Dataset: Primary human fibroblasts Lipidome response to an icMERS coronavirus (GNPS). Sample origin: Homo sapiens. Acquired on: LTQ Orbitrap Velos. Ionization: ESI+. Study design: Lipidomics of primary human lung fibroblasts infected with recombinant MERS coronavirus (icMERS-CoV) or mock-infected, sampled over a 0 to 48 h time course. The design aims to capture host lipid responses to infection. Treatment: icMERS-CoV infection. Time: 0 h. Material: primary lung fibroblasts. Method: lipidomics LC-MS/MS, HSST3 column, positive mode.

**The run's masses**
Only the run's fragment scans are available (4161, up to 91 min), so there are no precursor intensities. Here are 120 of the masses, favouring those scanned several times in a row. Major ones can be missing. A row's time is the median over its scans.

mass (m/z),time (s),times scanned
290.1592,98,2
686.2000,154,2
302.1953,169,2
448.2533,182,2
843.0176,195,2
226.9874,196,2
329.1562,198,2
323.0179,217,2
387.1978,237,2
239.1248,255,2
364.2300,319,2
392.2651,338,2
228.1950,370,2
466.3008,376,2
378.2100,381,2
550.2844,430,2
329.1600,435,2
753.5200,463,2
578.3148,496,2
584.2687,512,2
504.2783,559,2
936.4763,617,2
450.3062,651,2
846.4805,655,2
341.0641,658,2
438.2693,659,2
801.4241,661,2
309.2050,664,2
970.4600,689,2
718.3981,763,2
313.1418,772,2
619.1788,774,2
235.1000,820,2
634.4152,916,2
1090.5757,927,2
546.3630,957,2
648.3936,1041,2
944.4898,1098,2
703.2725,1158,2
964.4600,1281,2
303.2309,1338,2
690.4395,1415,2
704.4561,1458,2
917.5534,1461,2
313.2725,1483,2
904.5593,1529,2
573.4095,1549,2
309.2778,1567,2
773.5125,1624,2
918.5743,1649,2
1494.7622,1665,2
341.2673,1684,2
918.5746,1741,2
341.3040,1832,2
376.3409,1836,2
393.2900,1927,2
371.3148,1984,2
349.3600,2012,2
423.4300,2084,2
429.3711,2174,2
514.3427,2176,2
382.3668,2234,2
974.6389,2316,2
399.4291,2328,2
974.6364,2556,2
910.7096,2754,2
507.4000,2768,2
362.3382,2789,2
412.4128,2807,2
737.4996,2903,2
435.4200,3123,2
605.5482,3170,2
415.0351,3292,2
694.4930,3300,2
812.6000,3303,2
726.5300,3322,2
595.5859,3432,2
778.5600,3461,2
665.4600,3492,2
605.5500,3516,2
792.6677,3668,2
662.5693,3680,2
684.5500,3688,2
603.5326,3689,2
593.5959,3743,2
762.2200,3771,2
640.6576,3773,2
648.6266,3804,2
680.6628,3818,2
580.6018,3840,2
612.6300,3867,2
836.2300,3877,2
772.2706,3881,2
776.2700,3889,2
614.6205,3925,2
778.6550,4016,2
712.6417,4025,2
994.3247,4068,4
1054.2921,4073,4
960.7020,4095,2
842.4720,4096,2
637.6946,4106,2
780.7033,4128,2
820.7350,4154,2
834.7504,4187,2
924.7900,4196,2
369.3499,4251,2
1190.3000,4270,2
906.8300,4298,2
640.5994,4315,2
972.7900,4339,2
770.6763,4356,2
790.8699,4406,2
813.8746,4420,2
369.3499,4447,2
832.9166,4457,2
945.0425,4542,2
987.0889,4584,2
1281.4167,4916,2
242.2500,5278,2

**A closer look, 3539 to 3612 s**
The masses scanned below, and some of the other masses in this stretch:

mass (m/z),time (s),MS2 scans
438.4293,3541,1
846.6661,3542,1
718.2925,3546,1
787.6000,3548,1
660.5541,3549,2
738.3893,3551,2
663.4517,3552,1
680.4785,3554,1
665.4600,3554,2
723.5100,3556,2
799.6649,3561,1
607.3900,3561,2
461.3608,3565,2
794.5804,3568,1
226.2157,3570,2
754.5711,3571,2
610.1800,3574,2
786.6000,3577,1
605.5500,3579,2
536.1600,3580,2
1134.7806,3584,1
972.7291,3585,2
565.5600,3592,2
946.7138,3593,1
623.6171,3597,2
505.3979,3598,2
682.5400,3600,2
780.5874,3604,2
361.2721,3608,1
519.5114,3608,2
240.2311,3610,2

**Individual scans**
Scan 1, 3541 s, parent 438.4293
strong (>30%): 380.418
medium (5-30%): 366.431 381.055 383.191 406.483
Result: Ion formula probably C28H56NO2+. A better scan would help confirm this. Some main peaks are unassigned, so the spectrum may be mixed.

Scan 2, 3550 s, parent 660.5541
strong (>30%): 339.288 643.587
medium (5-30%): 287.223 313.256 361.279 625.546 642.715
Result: The ion is C41H74NO5+. Some main peaks are unassigned, so the spectrum may be mixed.

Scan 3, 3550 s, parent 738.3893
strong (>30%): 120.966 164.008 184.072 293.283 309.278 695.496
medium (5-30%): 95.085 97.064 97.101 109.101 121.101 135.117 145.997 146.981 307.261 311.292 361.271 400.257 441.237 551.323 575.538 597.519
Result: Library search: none. No formula scored well. By mass alone: 135.117 C10H15+, 121.101 C9H13+, 109.101 C8H13+, 97.101 C7H13+, 95.085 C7H11+.

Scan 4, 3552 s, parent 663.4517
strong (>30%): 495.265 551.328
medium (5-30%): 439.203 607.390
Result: Likely Tris(2,4-di-tert-butylphenyl)phosphate, CC(C)(C)c1ccc(OP(=O)(Oc2ccc(C(C)(C)C)cc2C(C)(C)C)Oc2ccc(C(C)(C)C)cc2C(C)(C)C)c(C(C)(C)C)c1 or a close isomer (C42H63O4P, [M+H]+). Confidence 0.75. Likely class: Organic phosphoric acids and derivatives.
Annotated peaks:
- 439.203: C26H32O4P+
- 495.265: C30H40O4P+ (C12H24 lost)
- 551.328: C34H48O4P+ (C8H16 lost)
- 607.390: C38H56O4P+ (C4H8 lost)
Possible structures for C42H63O4P [M+H]+ (probability):
- Tris(2,4-di-tert-butylphenyl)phosphate, CC(C)(C)c1ccc(OP(=O)(Oc2ccc(C(C)(C)C)cc2C(C)(C)C)Oc2ccc(C(C)(C)C)cc2C(C)(C)C)c(C(C)(C)C)c1 (0.40)
- tris(3,5-ditert-butylphenyl) phosphate, CC(C)(C)c1cc(OP(=O)(Oc2cc(C(C)(C)C)cc(C(C)(C)C)c2)Oc2cc(C(C)(C)C)cc(C(C)(C)C)c2)cc(C(C)(C)C)c1 (0.04)
- something else (0.56)

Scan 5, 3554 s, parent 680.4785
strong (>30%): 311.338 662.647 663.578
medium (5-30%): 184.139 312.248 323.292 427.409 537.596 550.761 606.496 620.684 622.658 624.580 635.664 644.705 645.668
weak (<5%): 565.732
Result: Ion formula probably C42H67NO4P+. This ion alone may not settle the call. Some main peaks are unassigned, so the spectrum may be mixed.

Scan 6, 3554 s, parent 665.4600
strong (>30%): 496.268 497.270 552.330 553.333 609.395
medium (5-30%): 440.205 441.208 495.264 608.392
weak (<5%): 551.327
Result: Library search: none. Formula candidates: C38H65O9+, score 0.60. The first would be C38H64O9 as [M+H]+. Under C38H65O9+: fragment formulas: 609.395 C34H57O9+, 553.333 C30H49O9+, 497.270 C26H41O9+.

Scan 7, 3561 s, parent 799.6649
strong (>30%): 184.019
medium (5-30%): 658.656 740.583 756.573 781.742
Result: Ion formula probably C46H92N2O6P+. A better scan would help confirm this.

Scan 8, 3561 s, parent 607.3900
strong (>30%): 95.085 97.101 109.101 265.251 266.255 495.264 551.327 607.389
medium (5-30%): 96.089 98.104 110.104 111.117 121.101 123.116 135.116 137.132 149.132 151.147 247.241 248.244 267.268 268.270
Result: Likely formula C38H55O4P ([M+H]+, ion C38H56O4P+). Confidence 0.79.
Annotated peaks:
- 95.085: C7H11+
- 97.101: C7H13+
- 109.101: C8H13+
- 111.117: C8H15+
- 121.101: C9H13+
- 123.116: C9H15+
- 135.116: C10H15+
- 137.132: C10H17+
- 149.132: C11H17+
- 151.147: C11H19+
- 247.241: C18H31+
- 265.251: C18H33O+
- 267.268: C18H35O+
- 495.264: C30H40O4P+ (C8H16 lost)
- 551.327: C34H48O4P+ (C4H8 lost)
- 607.389: precursor
Possible structures for C38H55O4P [M+H]+ (probability):
- CC(C)(C)c1ccc(OP(=O)(Oc2ccc(C(C)(C)C)cc2C(C)(C)C)Oc2ccc(C(C)(C)C)cc2C(C)(C)C)cc1 (in silico) (0.15)
- (2-tert-butylphenyl) bis(2,4-ditert-butylphenyl) phosphate, CC(C)(C)c1ccc(OP(=O)(Oc2ccccc2C(C)(C)C)Oc2ccc(C(C)(C)C)cc2C(C)(C)C)c(C(C)(C)C)c1 (0.06)
- something else (0.79)

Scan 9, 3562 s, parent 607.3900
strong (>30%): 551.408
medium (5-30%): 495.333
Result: Ion formula probably C38H56O4P+. A better scan would help confirm this.

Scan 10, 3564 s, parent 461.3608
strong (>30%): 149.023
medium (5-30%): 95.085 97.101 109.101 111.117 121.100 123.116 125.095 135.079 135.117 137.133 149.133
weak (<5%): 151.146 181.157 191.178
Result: Likely formula C29H48O4 ([M+H]+, ion C29H49O4+). Confidence 0.71.
Annotated peaks:
- 95.085: C7H11+
- 97.101: C7H13+
- 109.101: C8H13+
- 111.117: C8H15+
- 121.100: C9H13+
- 123.116: C9H15+
- 125.095: C8H13O+
- 135.079: C9H11O+
- 135.117: C10H15+
- 137.133: C10H17+
- 149.023: C8H5O3+
- 149.133: C11H17+
- 191.178: C14H23+

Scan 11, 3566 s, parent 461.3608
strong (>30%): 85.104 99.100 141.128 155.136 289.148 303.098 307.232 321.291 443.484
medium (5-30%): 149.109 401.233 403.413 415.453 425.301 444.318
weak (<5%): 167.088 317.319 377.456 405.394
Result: The ion is C29H49O4+. A better scan would help confirm this. Some main peaks are unassigned, so the spectrum may be mixed.

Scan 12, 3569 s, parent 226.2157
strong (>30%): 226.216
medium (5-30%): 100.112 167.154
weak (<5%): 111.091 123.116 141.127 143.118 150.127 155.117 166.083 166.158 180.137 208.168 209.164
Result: Ion formula probably C14H28NO+. This spectrum alone may not be enough to confirm it. Confidence 0.84.
Annotated peaks:
- 100.112: C6H14N+ (C8H14O lost)
- 123.116: C9H15+ (C5H13NO lost)
- 141.127: C9H17O+ (C5H11N lost)
- 166.158: C11H20N+ (C3H8O lost)
- 226.216: precursor

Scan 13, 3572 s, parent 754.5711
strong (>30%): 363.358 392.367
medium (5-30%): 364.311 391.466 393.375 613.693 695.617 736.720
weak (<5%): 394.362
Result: The ion is C43H81NO7P+. A better scan would help confirm this.

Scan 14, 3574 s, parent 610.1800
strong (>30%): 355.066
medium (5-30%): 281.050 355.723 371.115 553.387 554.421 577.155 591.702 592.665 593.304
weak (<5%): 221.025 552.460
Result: Reads as siloxane background ion. A better scan would help confirm this. Confidence 0.93.

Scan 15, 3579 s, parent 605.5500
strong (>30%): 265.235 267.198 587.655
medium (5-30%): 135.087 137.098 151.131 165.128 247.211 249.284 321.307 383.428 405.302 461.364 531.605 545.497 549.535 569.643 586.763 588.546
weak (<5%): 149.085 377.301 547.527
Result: The ion is C39H73O4+. A better scan would help confirm this.

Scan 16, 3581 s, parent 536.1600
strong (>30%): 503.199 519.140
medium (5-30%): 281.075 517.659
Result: Reads as siloxane background ion. A better scan would help confirm this. Confidence 0.93.

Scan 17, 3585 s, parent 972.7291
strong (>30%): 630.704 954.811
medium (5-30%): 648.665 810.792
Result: The ion is C54H102NO13+. A better scan would help confirm this. Some main peaks are unassigned, so the spectrum may be mixed.

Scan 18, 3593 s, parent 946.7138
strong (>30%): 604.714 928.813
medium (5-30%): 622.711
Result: The ion is C52H100NO13+. A better scan would help confirm this. Some main peaks are unassigned, so the spectrum may be mixed.

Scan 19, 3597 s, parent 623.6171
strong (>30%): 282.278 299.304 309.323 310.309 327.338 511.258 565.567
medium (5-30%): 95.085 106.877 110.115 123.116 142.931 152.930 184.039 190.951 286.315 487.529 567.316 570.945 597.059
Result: Ion formula probably C38H79N4O2+. Confidence 0.51.
Annotated peaks:
- 95.085: C7H11+
- 123.116: C9H15+
- 282.278: C18H36NO+
- 299.304: C18H39N2O+
- 310.309: C20H40NO+
- 327.338: C20H43N2O+
- 565.567: C36H73N2O2+ (C2H6N2 lost)
Possible structures for C38H78N4O2 [M+H]+ (probability):
- CCCCCCCCCCCCCCCC(=O)NCCNCCNCCNC(=O)CCCCCCCCCCCCCCC (0.39)
- something else (0.61)

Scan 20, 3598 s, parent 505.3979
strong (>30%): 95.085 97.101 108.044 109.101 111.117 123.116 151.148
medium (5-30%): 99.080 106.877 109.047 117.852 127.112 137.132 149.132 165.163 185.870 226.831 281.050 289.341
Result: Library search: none. Formula candidates: C30H53N2O4+, score 0.83. The first would be C30H52N2O4 as [M+H]+. Under C30H53N2O4+: fragments: 165.163 C12H21+, 151.148 C11H19+, 149.132 C11H17+, 137.132 C10H17+, 127.112 C8H15O+, 123.116 C9H15+, 111.117 C8H15+, 109.101 C8H13+, 108.044 C6H6NO+, 99.080 C6H11O+, 97.101 C7H13+, 95.085 C7H11+.

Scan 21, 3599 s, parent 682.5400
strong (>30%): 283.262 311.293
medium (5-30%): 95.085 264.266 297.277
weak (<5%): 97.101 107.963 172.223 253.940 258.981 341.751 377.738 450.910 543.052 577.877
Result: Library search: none. Formula candidates: C43H72NO5+, score 0.21. By mass alone: 95.085 C7H11+.

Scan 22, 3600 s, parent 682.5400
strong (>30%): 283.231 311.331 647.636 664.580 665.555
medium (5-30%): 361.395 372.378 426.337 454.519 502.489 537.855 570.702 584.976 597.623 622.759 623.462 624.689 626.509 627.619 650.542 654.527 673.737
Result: Reads as inorganic or metal-containing ion. Confidence 0.65.

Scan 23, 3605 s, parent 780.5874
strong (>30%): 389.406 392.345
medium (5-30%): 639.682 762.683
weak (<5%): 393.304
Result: Ion formula probably C45H83NO7P+. Confidence 0.71.

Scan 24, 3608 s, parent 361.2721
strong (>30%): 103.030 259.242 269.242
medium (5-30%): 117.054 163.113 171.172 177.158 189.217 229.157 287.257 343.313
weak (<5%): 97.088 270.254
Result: Ion formula probably C23H37O3+. Some main peaks are unassigned, so the spectrum may be mixed.

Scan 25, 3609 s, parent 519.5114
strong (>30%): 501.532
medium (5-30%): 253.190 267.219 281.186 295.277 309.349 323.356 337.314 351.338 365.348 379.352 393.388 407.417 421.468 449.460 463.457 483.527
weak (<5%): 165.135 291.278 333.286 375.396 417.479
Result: Ion formula probably C35H67O2+. A better scan would help confirm this. Some main peaks are unassigned, so the spectrum may be mixed.

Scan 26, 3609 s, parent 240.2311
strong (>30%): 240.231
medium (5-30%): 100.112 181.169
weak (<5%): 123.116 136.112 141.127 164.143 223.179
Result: Ion formula probably C15H30NO+. Confidence 0.64.
Annotated peaks:
- 100.112: C6H14N+ (C9H16O lost)
- 123.116: C9H15+ (C6H15NO lost)
- 141.127: C9H17O+ (C6H13N lost)
- 240.231: precursor

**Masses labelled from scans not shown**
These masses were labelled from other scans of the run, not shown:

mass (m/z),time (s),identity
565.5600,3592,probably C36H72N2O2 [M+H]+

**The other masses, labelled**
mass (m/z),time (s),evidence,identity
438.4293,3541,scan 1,tentatively C28H56NO2+ (the spectrum may be mixed)
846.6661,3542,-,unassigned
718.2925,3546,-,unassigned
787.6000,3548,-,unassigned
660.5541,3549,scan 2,probably C41H74NO5+ (the spectrum may be mixed)
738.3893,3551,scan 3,unassigned
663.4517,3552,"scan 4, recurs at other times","likely Tris(2,4-di-tert-butylphenyl)phosphate or an isomer, C42H63O4P [M+H]+, usually a lab contaminant (perhaps background, or a peak's tail)"
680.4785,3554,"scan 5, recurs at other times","tentatively C42H67NO4P+ (the spectrum may be mixed) (perhaps background, or a peak's tail)"
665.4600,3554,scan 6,unassigned
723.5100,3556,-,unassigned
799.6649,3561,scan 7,tentatively C46H92N2O6P+
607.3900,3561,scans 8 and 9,probably C38H55O4P [M+H]+
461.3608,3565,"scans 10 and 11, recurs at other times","probably C29H48O4 [M+H]+ (perhaps background, or a peak's tail)"
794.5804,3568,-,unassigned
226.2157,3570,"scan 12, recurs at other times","tentatively C14H28NO+ (perhaps background, or a peak's tail)"
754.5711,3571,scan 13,probably C43H81NO7P+
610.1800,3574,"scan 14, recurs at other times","probably a siloxane background ion (perhaps background, or a peak's tail)"
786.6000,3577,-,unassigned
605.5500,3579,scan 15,probably C39H73O4+
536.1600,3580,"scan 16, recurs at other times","probably a siloxane background ion (perhaps background, or a peak's tail)"
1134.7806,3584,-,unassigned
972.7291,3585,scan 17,probably C54H102NO13+ (the spectrum may be mixed)
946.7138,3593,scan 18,probably C52H100NO13+ (the spectrum may be mixed)
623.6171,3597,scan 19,tentatively C38H79N4O2+
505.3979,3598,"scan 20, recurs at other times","unassigned (perhaps background, or a peak's tail)"
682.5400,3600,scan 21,unassigned
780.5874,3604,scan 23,tentatively C45H83NO7P+
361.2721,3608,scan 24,tentatively C23H37O3+ (the spectrum may be mixed)
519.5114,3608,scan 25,tentatively C35H67O2+ (the spectrum may be mixed)
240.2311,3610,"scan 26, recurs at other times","tentatively C15H30NO+ (perhaps background, or a peak's tail)"